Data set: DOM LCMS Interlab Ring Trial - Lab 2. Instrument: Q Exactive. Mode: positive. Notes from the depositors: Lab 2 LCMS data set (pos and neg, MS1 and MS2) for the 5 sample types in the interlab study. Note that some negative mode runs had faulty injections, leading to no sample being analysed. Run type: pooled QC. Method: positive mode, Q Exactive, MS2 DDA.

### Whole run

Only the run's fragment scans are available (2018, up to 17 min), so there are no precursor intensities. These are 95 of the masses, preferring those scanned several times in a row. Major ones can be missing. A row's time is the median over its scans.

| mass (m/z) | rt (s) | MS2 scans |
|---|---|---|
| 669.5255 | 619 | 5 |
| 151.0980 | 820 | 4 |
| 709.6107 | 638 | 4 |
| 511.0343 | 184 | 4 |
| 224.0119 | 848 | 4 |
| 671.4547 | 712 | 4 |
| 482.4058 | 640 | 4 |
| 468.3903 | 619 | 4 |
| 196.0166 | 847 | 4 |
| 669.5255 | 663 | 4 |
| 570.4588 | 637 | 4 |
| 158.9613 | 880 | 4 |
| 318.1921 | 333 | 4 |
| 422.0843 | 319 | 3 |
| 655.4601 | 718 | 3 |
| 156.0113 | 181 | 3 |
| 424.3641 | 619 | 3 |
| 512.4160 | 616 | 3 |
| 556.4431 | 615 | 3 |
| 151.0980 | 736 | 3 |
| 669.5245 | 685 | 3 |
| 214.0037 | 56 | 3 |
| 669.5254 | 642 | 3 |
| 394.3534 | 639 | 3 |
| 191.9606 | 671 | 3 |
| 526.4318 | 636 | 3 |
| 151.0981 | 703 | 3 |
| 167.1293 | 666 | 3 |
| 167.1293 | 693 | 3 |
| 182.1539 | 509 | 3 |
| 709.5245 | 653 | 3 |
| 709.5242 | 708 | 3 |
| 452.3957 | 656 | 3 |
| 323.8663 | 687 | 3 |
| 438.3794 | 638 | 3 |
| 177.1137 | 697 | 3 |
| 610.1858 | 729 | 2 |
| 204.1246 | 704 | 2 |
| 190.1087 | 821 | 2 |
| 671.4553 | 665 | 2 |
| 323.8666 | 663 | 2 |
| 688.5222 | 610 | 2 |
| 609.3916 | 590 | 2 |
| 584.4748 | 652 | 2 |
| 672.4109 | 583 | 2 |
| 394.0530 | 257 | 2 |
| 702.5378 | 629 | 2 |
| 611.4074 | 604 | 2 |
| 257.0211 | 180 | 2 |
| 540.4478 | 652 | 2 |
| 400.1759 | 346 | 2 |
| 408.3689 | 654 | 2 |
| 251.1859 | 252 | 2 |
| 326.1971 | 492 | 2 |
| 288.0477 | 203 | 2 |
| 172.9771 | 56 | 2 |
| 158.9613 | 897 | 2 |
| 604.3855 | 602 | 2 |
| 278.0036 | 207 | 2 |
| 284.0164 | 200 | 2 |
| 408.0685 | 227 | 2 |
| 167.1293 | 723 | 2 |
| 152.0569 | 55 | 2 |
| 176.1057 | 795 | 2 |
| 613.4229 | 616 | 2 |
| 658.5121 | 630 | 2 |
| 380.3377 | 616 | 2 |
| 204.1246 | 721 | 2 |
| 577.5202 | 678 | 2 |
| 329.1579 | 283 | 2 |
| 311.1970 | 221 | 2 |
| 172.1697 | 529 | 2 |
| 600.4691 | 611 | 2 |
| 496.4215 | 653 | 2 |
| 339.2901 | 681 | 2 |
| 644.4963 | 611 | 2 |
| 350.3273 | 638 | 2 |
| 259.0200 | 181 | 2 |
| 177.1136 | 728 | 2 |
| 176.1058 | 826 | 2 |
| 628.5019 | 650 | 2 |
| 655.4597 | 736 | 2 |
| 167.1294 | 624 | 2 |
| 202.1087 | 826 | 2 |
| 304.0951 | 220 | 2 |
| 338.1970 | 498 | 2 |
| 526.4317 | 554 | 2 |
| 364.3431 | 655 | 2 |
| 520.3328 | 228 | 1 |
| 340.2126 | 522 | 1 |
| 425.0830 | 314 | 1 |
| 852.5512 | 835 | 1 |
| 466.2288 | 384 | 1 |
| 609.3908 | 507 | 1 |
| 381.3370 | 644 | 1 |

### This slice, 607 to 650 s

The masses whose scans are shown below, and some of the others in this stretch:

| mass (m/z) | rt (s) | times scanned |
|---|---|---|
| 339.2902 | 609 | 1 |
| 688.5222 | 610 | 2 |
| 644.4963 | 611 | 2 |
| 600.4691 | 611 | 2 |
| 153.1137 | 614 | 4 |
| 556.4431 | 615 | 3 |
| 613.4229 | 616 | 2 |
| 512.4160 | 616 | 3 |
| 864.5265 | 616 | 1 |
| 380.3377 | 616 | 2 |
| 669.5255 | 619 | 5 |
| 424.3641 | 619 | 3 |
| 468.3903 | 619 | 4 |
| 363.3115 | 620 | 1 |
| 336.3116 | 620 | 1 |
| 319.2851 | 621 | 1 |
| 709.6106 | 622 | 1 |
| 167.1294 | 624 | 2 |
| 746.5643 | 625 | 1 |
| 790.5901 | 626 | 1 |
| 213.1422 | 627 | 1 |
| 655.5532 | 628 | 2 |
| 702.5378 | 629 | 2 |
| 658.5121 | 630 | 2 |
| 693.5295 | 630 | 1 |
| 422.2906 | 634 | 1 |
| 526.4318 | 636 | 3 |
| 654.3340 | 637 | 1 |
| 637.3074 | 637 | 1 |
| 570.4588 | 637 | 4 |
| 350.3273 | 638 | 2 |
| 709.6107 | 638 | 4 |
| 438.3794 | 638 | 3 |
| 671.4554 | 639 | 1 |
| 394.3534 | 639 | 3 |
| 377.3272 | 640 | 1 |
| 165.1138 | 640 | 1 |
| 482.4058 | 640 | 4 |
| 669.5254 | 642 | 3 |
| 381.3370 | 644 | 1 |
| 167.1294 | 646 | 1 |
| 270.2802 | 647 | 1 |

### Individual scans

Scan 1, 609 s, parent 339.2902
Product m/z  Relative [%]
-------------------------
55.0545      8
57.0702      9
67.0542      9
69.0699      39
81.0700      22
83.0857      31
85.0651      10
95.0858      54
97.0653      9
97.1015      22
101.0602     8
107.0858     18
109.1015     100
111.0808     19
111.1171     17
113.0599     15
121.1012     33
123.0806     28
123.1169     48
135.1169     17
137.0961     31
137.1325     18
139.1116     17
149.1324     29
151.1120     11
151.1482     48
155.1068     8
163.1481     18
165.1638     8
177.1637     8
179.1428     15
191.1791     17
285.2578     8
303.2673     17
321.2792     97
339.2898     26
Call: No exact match. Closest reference: FA 18:1 ([M+H]+ 283.2632), shifted by +56.0262 (+C3H4O). That gives C21H38O3 ([M+H]+). The link is tentative.
Annotated peaks:
- 339.2898 = C21H39O3+ precursor
- 321.2792 = C21H37O2+ (H2O lost)
- 191.1791 = C14H23+ (C7H16O3 lost)
- 179.1428 = C12H19O+ (C9H20O2 lost)
- 177.1637 = C13H21+ (C8H18O3 lost)
- 163.1481 = C12H19+ (C9H20O3 lost)
- 155.1068 = C9H15O2+ (C12H24O lost)
- 151.1482 = C11H19+ (C10H20O3 lost)
- 151.1120 = C10H15O+ (C11H24O2 lost)
- 149.1324 = C11H17+ (C10H22O3 lost)
- 139.1116 = C9H15O+
- 137.1325 = C10H17+
- 137.0961 = C9H13O+
- 135.1169 = C10H15+
- 123.1169 = C9H15+
- 123.0806 = C8H11O+
- 121.1012 = C9H13+
- 111.1171 = C8H15+
- 111.0808 = C7H11O+
- 109.1015 = C8H13+
- 107.0858 = C8H11+
- 97.1015 = C7H13+
- 97.0653 = C6H9O+
- 95.0858 = C7H11+
- 85.0651 = C5H9O+
- 83.0857 = C6H11+
- 81.0700 = C6H9+
- 69.0699 = C5H9+
- 67.0542 = C5H7+
- 57.0702 = C4H9+
- 55.0545 = C4H7+

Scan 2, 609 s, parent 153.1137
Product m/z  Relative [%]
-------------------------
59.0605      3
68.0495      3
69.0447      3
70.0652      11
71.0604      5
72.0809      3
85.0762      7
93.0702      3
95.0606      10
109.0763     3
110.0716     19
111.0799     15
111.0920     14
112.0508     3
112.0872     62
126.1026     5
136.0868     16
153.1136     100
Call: Ion formula C7H13N4+; adduct and structure open. Estimated probability 1.00.
Annotated peaks:
- 153.1136 = C7H13N4+ precursor
- 136.0868 = C7H10N3+ (NH3 lost)
- 126.1026 = C6H12N3+ (HCN lost)
- 112.0872 = C5H10N3+ (C2H3N lost)
- 111.0920 = C6H11N2+ (CH2N2 lost)
- 110.0716 = C5H8N3+ (C2H5N lost)
- 109.0763 = C6H9N2+ (CH4N2 lost)
- 95.0606 = C5H7N2+ (C2H6N2 lost)
- 85.0762 = C4H9N2+ (C3H4N2 lost)
- 72.0809 = C4H10N+ (C3H3N3 lost)
- 71.0604 = C3H7N2+ (C4H6N2 lost)
- 70.0652 = C4H8N+ (C3H5N3 lost)
- 69.0447 = C3H5N2+ (C4H8N2 lost)
- 68.0495 = C4H6N+ (C3H7N3 lost)
- 59.0605 = C2H7N2+ (C5H6N2 lost)

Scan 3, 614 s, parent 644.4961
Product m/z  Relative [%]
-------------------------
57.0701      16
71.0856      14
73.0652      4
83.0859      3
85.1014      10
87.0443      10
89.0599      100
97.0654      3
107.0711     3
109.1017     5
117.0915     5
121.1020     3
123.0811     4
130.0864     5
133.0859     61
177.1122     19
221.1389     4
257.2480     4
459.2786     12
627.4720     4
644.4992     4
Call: Ion formula C32H70NO11+; adduct and structure open. Estimated probability 1.00.
Annotated peaks:
- 644.4992 = C32H70NO11+ precursor
- 177.1122 = C8H17O4+
- 133.0859 = C6H13O3+
- 117.0915 = C6H13O2+
- 109.1017 = C8H13+
- 89.0599 = C4H9O2+
- 87.0443 = C4H7O2+
- 85.1014 = C6H13+
- 73.0652 = C4H9O+
- 71.0856 = C5H11+
- 57.0701 = C4H9+

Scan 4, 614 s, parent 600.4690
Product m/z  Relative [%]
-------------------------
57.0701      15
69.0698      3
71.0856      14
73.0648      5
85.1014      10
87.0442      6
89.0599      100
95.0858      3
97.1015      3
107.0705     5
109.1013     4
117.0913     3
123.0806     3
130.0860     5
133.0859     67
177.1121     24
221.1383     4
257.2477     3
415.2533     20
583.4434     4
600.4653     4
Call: C30H62O10, [M+NH4]+: Polidocanol or an isomer (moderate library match). C(COCCOCCOCCOCCO)OCCOCCOCCOCCOCCCCCCCCCCCC Chain isomers are possible.
Annotated peaks:
- 600.4653 = C30H66NO10+ precursor
- 583.4434 = C30H63O10+ (NH3 lost)
- 415.2533 = C18H39O10+ (C12H27N lost)
- 257.2477 = C16H33O2+
- 221.1383 = C10H21O5+
- 177.1121 = C8H17O4+
- 133.0859 = C6H13O3+
- 117.0913 = C6H13O2+
- 107.0705 = C4H11O3+
- 97.1015 = C7H13+
- 89.0599 = C4H9O2+
- 87.0442 = C4H7O2+
- 85.1014 = C6H13+
- 73.0648 = C4H9O+
- 71.0856 = C5H11+
- 69.0698 = C5H9+
- 57.0701 = C4H9+

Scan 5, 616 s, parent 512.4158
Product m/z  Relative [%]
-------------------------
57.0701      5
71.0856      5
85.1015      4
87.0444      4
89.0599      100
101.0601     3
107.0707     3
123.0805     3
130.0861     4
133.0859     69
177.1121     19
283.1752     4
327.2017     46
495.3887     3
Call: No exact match. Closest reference: Polidocanol, CCCCCCCCCCCCOCCOCCOCCOCCOCCOCCOCCOCCOCCO ([M+NH4]+ 600.4681), shifted by -88.0524 (-C4H8O2). Ion C26H58NO8+, neutral C26H54O8. The scaffold is a hypothesis.
Annotated peaks:
- 495.3887 = C26H55O8+ (NH3 lost)
- 327.2017 = C14H31O8+ (C12H27N lost)
- 283.1752 = C12H27O7+
- 177.1121 = C8H17O4+
- 133.0859 = C6H13O3+
- 107.0707 = C4H11O3+
- 89.0599 = C4H9O2+
- 87.0444 = C4H7O2+
- 85.1015 = C6H13+
- 71.0856 = C5H11+
- 57.0701 = C4H9+

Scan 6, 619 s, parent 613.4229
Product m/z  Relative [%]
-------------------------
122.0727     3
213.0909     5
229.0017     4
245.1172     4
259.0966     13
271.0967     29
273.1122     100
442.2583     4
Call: Likely formula C36H56N2O6 ([M+H]+, ion C36H57N2O6+). Estimated probability 0.93. Class: Benzene and substituted derivatives.
Possible structures for C36H56N2O6 [M+H]+ (probability):
- COc1cc(CNC(=O)CCCCCCC(C)C)cc(-c2cc(CNC(=O)CCCCCCC(C)C)cc(OC)c2O)c1O (in silico), p=0.20
- not listed, p=0.80
Annotated peaks:
- 273.1122 = C16H17O4+
- 271.0967 = C16H15O4+
- 259.0966 = C15H15O4+
- 245.1172 = C15H17O3+
- 213.0909 = C14H13O2+

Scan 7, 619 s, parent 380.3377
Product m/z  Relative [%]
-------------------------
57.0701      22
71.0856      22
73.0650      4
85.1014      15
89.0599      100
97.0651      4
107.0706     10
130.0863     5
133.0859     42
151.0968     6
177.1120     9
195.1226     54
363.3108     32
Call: Likely 3,6,9,12-Tetraoxatetracosan-1-ol, CCCCCCCCCCCCOCCOCCOCCOCCO or a close isomer (C20H42O5, [M+NH4]+). Estimated probability 0.75.
Annotated peaks:
- 363.3108 = C20H43O5+ (NH3 lost)
- 195.1226 = C8H19O5+ (C12H27N lost)
- 151.0968 = C6H15O4+
- 107.0706 = C4H11O3+
- 85.1014 = C6H13+
- 71.0856 = C5H11+
- 57.0701 = C4H9+

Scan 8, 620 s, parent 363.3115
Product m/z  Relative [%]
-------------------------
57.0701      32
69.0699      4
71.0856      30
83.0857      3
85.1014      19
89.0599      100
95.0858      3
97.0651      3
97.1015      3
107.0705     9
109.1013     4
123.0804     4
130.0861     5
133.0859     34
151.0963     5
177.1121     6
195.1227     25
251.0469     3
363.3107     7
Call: Appears at about the same time as scan 7, and together they fit one molecule, C20H42O5, as [M+NH4]+ there and [M+H]+ here. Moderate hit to 3,6,9,12-Tetraoxatetracosan-1-ol, C(CO)OCCOCCOCCOCCCCCCCCCCCC; C20H42O5 as [M+H]+. The formula is firmer than the structure. Branching and double-bond position are not determined by this spectrum.
Annotated peaks:
- 363.3107 = C20H43O5+ precursor
- 195.1227 = C8H19O5+ (C12H24 lost)
- 151.0963 = C6H15O4+
- 107.0705 = C4H11O3+
- 97.1015 = C7H13+
- 85.1014 = C6H13+
- 83.0857 = C6H11+
- 71.0856 = C5H11+
- 69.0699 = C5H9+
- 57.0701 = C4H9+

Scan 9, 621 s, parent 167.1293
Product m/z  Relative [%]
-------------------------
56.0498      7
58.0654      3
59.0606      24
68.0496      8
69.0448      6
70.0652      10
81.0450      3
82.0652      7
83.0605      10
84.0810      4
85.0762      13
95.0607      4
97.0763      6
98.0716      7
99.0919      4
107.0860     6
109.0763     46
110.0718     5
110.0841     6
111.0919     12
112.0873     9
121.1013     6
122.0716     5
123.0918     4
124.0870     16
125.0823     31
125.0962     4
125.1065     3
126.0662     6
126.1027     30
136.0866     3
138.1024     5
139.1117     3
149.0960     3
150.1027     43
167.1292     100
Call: Ion formula C8H15N4+; adduct and structure open. Estimated probability 0.99.
Annotated peaks:
- 167.1292 = C8H15N4+ precursor
- 150.1027 = C8H12N3+ (NH3 lost)
- 138.1024 = C7H12N3+ (CH3N lost)
- 136.0866 = C7H10N3+ (CH5N lost)
- 126.1027 = C6H12N3+ (C2H3N lost)
- 125.1065 = C7H13N2+ (CH2N2 lost)
- 125.0823 = C5H9N4+ (C3H6 lost)
- 124.0870 = C6H10N3+ (C2H5N lost)
- 123.0918 = C7H11N2+ (CH4N2 lost)
- 122.0716 = C6H8N3+ (C2H7N lost)
- 112.0873 = C5H10N3+ (C3H5N lost)
- 111.0919 = C6H11N2+ (C2H4N2 lost)
- 110.0718 = C5H8N3+ (C3H7N lost)
- 109.0763 = C6H9N2+ (C2H6N2 lost)
- 99.0919 = C5H11N2+ (C3H4N2 lost)
- 98.0716 = C4H8N3+ (C4H7N lost)
- 97.0763 = C5H9N2+ (C3H6N2 lost)
- 95.0607 = C5H7N2+ (C3H8N2 lost)
- 85.0762 = C4H9N2+ (C4H6N2 lost)
- 84.0810 = C5H10N+ (C3H5N3 lost)
- 83.0605 = C4H7N2+ (C4H8N2 lost)
- 82.0652 = C5H8N+ (C3H7N3 lost)
- 81.0450 = C4H5N2+ (C4H10N2 lost)
- 70.0652 = C4H8N+ (C4H7N3 lost)
- 69.0448 = C3H5N2+ (C5H10N2 lost)
- 68.0496 = C4H6N+ (C4H9N3 lost)
- 59.0606 = C2H7N2+ (C6H8N2 lost)
- 58.0654 = C3H8N+ (C5H7N3 lost)
- 56.0498 = C3H6N+ (C5H9N3 lost)

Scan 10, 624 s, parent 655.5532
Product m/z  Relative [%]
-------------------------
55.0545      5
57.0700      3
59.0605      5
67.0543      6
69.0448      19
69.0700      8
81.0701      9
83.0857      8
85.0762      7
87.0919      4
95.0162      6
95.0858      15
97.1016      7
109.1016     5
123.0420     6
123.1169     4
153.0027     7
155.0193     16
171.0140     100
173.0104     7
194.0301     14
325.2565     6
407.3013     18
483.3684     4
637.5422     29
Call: Losses from the precursor: H2O to 637.5422. Small ions: 97.1016 C7H13+, 95.0858 C7H11+, 85.0762 C4H9N2+, 83.0857 C6H11+, 81.0701 C6H9+, 69.0700 C5H9+, 69.0448 C3H5N2+, 67.0543 C5H7+, 55.0545 C4H7+.

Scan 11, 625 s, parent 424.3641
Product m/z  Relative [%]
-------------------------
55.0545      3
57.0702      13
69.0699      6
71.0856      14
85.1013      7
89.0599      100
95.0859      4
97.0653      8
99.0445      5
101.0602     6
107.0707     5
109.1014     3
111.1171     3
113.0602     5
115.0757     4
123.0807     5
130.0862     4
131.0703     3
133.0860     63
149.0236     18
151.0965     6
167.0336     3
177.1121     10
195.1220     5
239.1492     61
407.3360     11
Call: Likely Laureth-5, CCCCCCCCCCCCOCCOCCOCCOCCOCCO or a close isomer (C22H46O6, [M+NH4]+). Estimated probability 0.77.
Annotated peaks:
- 407.3360 = C22H47O6+ (NH3 lost)
- 239.1492 = C10H23O6+ (C12H27N lost)
- 195.1220 = C8H19O5+
- 151.0965 = C6H15O4+
- 123.0807 = C8H11O+
- 113.0602 = C6H9O2+
- 107.0707 = C4H11O3+
- 101.0602 = C5H9O2+
- 99.0445 = C5H7O2+
- 97.0653 = C6H9O+
- 85.1013 = C6H13+
- 71.0856 = C5H11+
- 69.0699 = C5H9+
- 57.0702 = C4H9+

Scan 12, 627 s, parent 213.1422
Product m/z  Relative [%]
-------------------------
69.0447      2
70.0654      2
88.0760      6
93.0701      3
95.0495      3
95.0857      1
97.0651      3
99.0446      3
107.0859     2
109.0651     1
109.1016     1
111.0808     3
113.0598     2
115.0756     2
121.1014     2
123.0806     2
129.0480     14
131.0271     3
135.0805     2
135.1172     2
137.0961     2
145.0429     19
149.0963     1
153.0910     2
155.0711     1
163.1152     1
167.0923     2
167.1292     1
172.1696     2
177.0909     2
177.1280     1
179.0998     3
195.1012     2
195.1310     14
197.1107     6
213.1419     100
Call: Losses from the precursor: H2O to 195.1310. Small ions: 135.1172 C10H15+, 121.1014 C9H13+, 109.1016 C8H13+, 107.0859 C8H11+, 95.0857 C7H11+, 93.0701 C7H9+, 70.0654 C4H8N+, 69.0447 C3H5N2+.

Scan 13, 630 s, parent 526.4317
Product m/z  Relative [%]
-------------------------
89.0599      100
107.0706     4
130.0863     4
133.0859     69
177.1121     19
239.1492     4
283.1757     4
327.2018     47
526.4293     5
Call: Likely formula C27H56O8 ([M+NH4]+, ion C27H60NO8+). Estimated probability 0.99. Class: Organooxygen compounds.
Possible structures for C27H56O8 [M+NH4]+ (probability):
- CCCCCCCCCCCCCOCCOCCOCCOCCOCCOCCOCCO, p=0.19
- CCCCCCCCCCCC(C)OCCOCCOCCOCCOCCOCCOCCO (in silico), p=0.10
- not listed, p=0.71
Annotated peaks:
- 526.4293 = C27H60NO8+ precursor
- 327.2018 = C14H31O8+ (C13H29N lost)

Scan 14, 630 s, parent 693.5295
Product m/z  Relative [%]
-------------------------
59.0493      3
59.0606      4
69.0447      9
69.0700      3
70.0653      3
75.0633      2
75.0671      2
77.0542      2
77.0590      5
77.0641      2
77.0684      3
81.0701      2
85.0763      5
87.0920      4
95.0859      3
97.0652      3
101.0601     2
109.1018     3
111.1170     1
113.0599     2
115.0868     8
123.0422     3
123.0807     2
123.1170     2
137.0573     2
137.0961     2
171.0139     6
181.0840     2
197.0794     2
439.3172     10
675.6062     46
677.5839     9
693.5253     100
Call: Small ions: 115.0868 C5H11N2O+, 109.1018 C8H13+, 97.0652 C6H9O+, 95.0859 C7H11+, 87.0920 C4H11N2+, 85.0763 C4H9N2+, 70.0653 C4H8N+, 69.0700 C5H9+, 69.0447 C3H5N2+, 59.0606 C2H7N2+, 59.0493 C3H7O+.

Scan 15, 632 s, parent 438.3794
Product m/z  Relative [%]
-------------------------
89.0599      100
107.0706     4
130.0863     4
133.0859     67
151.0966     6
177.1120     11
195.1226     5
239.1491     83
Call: Likely formula C23H48O6 ([M+NH4]+, ion C23H52NO6+). Estimated probability 0.96.
Possible structures for C23H48O6 [M+NH4]+ (probability):
- 2-[2-[2-[2-(2-tridecoxyethoxy)ethoxy]ethoxy]ethoxy]ethanol, CCCCCCCCCCCCCOCCOCCOCCOCCOCCO, p=0.22
- CCCCCCCCCCCC(C)OCCOCCOCCOCCOCCO (in silico), p=0.05
- not listed, p=0.73
Annotated peaks:
- 239.1491 = C10H23O6+ (C13H29N lost)
- 195.1226 = C8H19O5+
- 151.0966 = C6H15O4+
- 107.0706 = C4H11O3+

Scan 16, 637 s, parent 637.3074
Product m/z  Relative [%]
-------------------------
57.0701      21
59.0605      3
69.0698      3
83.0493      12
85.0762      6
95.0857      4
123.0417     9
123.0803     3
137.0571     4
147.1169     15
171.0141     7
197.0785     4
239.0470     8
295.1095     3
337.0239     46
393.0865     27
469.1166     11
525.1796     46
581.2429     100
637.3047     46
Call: Tentatively CC(C)(C)c1ccc(OP2(=O)OCC3(CO2)COP(=O)(Oc2ccc(C(C)(C)C)cc2C(C)(C)C)OC3)c(C(C)(C)C)c1 (C33H50O8P2, [M+H]+). Estimated probability 0.63.
Possible structures for C33H50O8P2 [M+H]+ (probability):
- CC(C)(C)c1ccc(OP2(=O)OCC3(CO2)COP(=O)(Oc2ccc(C(C)(C)C)cc2C(C)(C)C)OC3)c(C(C)(C)C)c1, p=0.63
- not listed, p=0.37
Annotated peaks:
- 637.3047 = C33H51O8P2+ precursor
- 581.2429 = C29H43O8P2+ (C4H8 lost)
- 525.1796 = C25H35O8P2+ (C8H16 lost)
- 469.1166 = C21H27O8P2+ (C12H24 lost)
- 393.0865 = C15H23O8P2+
- 337.0239 = C11H15O8P2+
- 239.0470 = C11H12O4P+
- 147.1169 = C11H15+
- 83.0493 = C5H7O+
- 57.0701 = C4H9+

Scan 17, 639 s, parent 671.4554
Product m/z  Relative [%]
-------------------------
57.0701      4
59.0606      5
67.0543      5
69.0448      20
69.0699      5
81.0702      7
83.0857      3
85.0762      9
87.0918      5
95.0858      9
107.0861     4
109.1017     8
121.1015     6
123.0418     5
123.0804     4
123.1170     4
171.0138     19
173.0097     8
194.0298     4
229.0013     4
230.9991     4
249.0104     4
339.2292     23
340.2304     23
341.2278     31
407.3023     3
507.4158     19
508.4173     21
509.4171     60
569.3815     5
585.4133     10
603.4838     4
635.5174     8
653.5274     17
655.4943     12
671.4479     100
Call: Small ions: 123.1170 C9H15+, 123.0804 C8H11O+, 121.1015 C9H13+, 109.1017 C8H13+, 107.0861 C8H11+, 95.0858 C7H11+, 87.0918 C4H11N2+, 85.0762 C4H9N2+, 83.0857 C6H11+, 81.0702 C6H9+, 69.0699 C5H9+, 69.0448 C3H5N2+, 67.0543 C5H7+, 59.0606 C2H7N2+, 57.0701 C4H9+.

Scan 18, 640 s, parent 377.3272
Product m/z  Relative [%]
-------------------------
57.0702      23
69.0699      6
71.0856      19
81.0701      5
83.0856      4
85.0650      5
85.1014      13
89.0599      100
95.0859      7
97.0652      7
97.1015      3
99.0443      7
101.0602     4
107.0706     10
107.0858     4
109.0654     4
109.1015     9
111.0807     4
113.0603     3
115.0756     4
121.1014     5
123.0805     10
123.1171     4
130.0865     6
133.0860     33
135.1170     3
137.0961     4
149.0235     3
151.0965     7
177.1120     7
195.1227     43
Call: [M+H]+ of C21H44O5; a weak lead is 2-[2-[2-(2-tridecoxyethoxy)ethoxy]ethoxy]ethanol, CCCCCCCCCCCCCOCCOCCOCCOCCO or something close to it. Estimated probability 0.58.
Annotated peaks:
- 195.1227 = C8H19O5+ (C13H26 lost)
- 151.0965 = C6H15O4+
- 137.0961 = C9H13O+
- 123.1171 = C9H15+
- 123.0805 = C8H11O+
- 121.1014 = C9H13+
- 109.1015 = C8H13+
- 107.0706 = C4H11O3+
- 99.0443 = C5H7O2+
- 97.0652 = C6H9O+
- 95.0859 = C7H11+
- 85.1014 = C6H13+
- 85.0650 = C5H9O+
- 81.0701 = C6H9+
- 71.0856 = C5H11+
- 69.0699 = C5H9+
- 57.0702 = C4H9+

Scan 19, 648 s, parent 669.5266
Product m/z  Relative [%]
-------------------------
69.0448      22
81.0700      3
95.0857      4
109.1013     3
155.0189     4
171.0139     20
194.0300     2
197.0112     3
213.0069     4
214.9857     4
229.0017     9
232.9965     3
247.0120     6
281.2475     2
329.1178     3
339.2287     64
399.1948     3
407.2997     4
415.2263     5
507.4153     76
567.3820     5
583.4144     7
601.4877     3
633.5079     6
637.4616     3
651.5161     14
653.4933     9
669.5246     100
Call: Ion formula C34H73N2O10+; adduct and structure open. Another ion of the same compound would help confirm this. Estimated probability 0.94.
Annotated peaks:
- 669.5246 = C34H73N2O10+ precursor
- 653.4933 = C33H69N2O10+ (CH4 lost)
- 651.5161 = C34H71N2O9+ (H2O lost)
- 633.5079 = C34H69N2O8+ (2 H2O lost)
- 407.2997 = C21H43O7+
- 339.2287 = C18H31N2O4+
- 95.0857 = C7H11+
- 81.0700 = C6H9+
- 69.0448 = C3H5N2+

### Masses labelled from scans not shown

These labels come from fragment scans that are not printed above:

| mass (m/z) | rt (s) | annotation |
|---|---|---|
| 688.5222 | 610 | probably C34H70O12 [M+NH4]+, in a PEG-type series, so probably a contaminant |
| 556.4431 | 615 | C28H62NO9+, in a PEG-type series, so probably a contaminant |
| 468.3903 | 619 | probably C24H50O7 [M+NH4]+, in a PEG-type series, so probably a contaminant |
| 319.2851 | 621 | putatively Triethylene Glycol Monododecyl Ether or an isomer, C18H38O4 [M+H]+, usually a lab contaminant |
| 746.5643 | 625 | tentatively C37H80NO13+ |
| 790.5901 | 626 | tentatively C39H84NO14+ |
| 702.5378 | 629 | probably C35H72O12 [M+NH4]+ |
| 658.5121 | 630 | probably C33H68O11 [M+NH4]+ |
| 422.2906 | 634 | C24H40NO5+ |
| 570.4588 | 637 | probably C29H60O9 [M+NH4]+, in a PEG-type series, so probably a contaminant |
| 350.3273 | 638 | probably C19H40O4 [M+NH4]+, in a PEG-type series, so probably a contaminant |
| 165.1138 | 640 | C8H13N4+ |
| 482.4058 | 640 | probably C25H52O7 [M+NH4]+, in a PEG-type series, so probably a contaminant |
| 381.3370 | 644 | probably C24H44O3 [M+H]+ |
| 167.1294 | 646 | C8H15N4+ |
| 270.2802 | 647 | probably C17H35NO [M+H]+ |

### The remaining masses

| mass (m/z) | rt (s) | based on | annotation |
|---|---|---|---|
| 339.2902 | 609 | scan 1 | probably C21H38O3 [M+H]+ |
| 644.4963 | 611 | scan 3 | C32H70NO11+, in a PEG-type series, so probably a contaminant |
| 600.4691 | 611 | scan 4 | tentatively Polidocanol or an isomer, C30H62O10 [M+NH4]+, usually a lab contaminant |
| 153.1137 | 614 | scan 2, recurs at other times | C7H13N4+ (perhaps background, or a peak's tail) |
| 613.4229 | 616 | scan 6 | probably C36H56N2O6 [M+H]+ |
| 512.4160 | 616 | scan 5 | probably C26H54O8 [M+NH4]+, in a PEG-type series, so probably a contaminant |
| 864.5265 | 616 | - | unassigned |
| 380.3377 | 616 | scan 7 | likely 3,6,9,12-Tetraoxatetracosan-1-ol or an isomer, C20H42O5 [M+NH4]+, usually a lab contaminant |
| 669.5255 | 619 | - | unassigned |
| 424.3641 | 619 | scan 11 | likely Laureth-5 or an isomer, C22H46O6 [M+NH4]+, usually a lab contaminant |
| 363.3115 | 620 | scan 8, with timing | probably [M+H]+ of the molecule that gives 380.3377 (likely 3,6,9,12-Tetraoxatetracosan-1-ol or an isomer), usually a lab contaminant |
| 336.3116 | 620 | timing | probably [M+NH4]+ of the molecule that gives 319.2851 (putatively Triethylene Glycol Monododecyl Ether or an isomer), usually a lab contaminant |
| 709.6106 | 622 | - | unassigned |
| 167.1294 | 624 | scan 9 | C8H15N4+ |
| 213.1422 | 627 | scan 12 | unassigned |
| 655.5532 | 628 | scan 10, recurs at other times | unassigned (perhaps background, or a peak's tail) |
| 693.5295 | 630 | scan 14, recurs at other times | unassigned (perhaps background, or a peak's tail) |
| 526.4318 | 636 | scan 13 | probably C27H56O8 [M+NH4]+, in a PEG-type series, so probably a contaminant |
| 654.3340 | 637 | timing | probably [M+NH4]+ of the molecule that gives 637.3074 (C33H50O8P2), usually a lab contaminant |
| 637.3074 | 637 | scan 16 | tentatively CC(C)(C)c1ccc(OP2(=O)OCC3(CO2)COP(=O)(Oc2ccc(C(C)(C)C)cc2C(C)(C)C)OC3)c(C(C)(C)C)c1, C33H50O8P2 [M+H]+, usually a lab contaminant |
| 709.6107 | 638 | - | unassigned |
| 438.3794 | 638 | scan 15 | probably C23H48O6 [M+NH4]+, in a PEG-type series, so probably a contaminant |
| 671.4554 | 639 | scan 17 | unassigned |
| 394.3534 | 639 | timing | probably [M+NH4]+ of the molecule that gives 377.3272 (C21H44O5), usually a lab contaminant |
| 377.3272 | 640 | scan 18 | tentatively 2-[2-[2-(2-tridecoxyethoxy)ethoxy]ethoxy]ethanol or an isomer, C21H44O5 [M+H]+, usually a lab contaminant |
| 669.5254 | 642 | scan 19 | probably C34H73N2O10+ |

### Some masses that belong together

- At 616 s, 2 masses probably come from one molecule, likely 3,6,9,12-Tetraoxatetracosan-1-ol or an isomer (C20H42O5), usually a lab contaminant: 380.3377 [M+NH4]+ and 363.3115 [M+H]+.
- At 621 s, 2 masses probably come from one molecule, putatively Triethylene Glycol Monododecyl Ether or an isomer (C18H38O4), usually a lab contaminant: 319.2851 [M+H]+ and 336.3116 [M+NH4]+.
- At 637 s, 2 masses probably come from one molecule, tentatively CC(C)(C)c1ccc(OP2(=O)OCC3(CO2)COP(=O)(Oc2ccc(C(C)(C)C)cc2C(C)(C)C)OC3)c(C(C)(C)C)c1 (C33H50O8P2), usually a lab contaminant: 637.3074 [M+H]+ and 654.3340 [M+NH4]+.
- At 640 s, 2 masses probably come from one molecule, tentatively 2-[2-[2-(2-tridecoxyethoxy)ethoxy]ethoxy]ethanol or an isomer (C21H44O5), usually a lab contaminant: 377.3272 [M+H]+ and 394.3534 [M+NH4]+.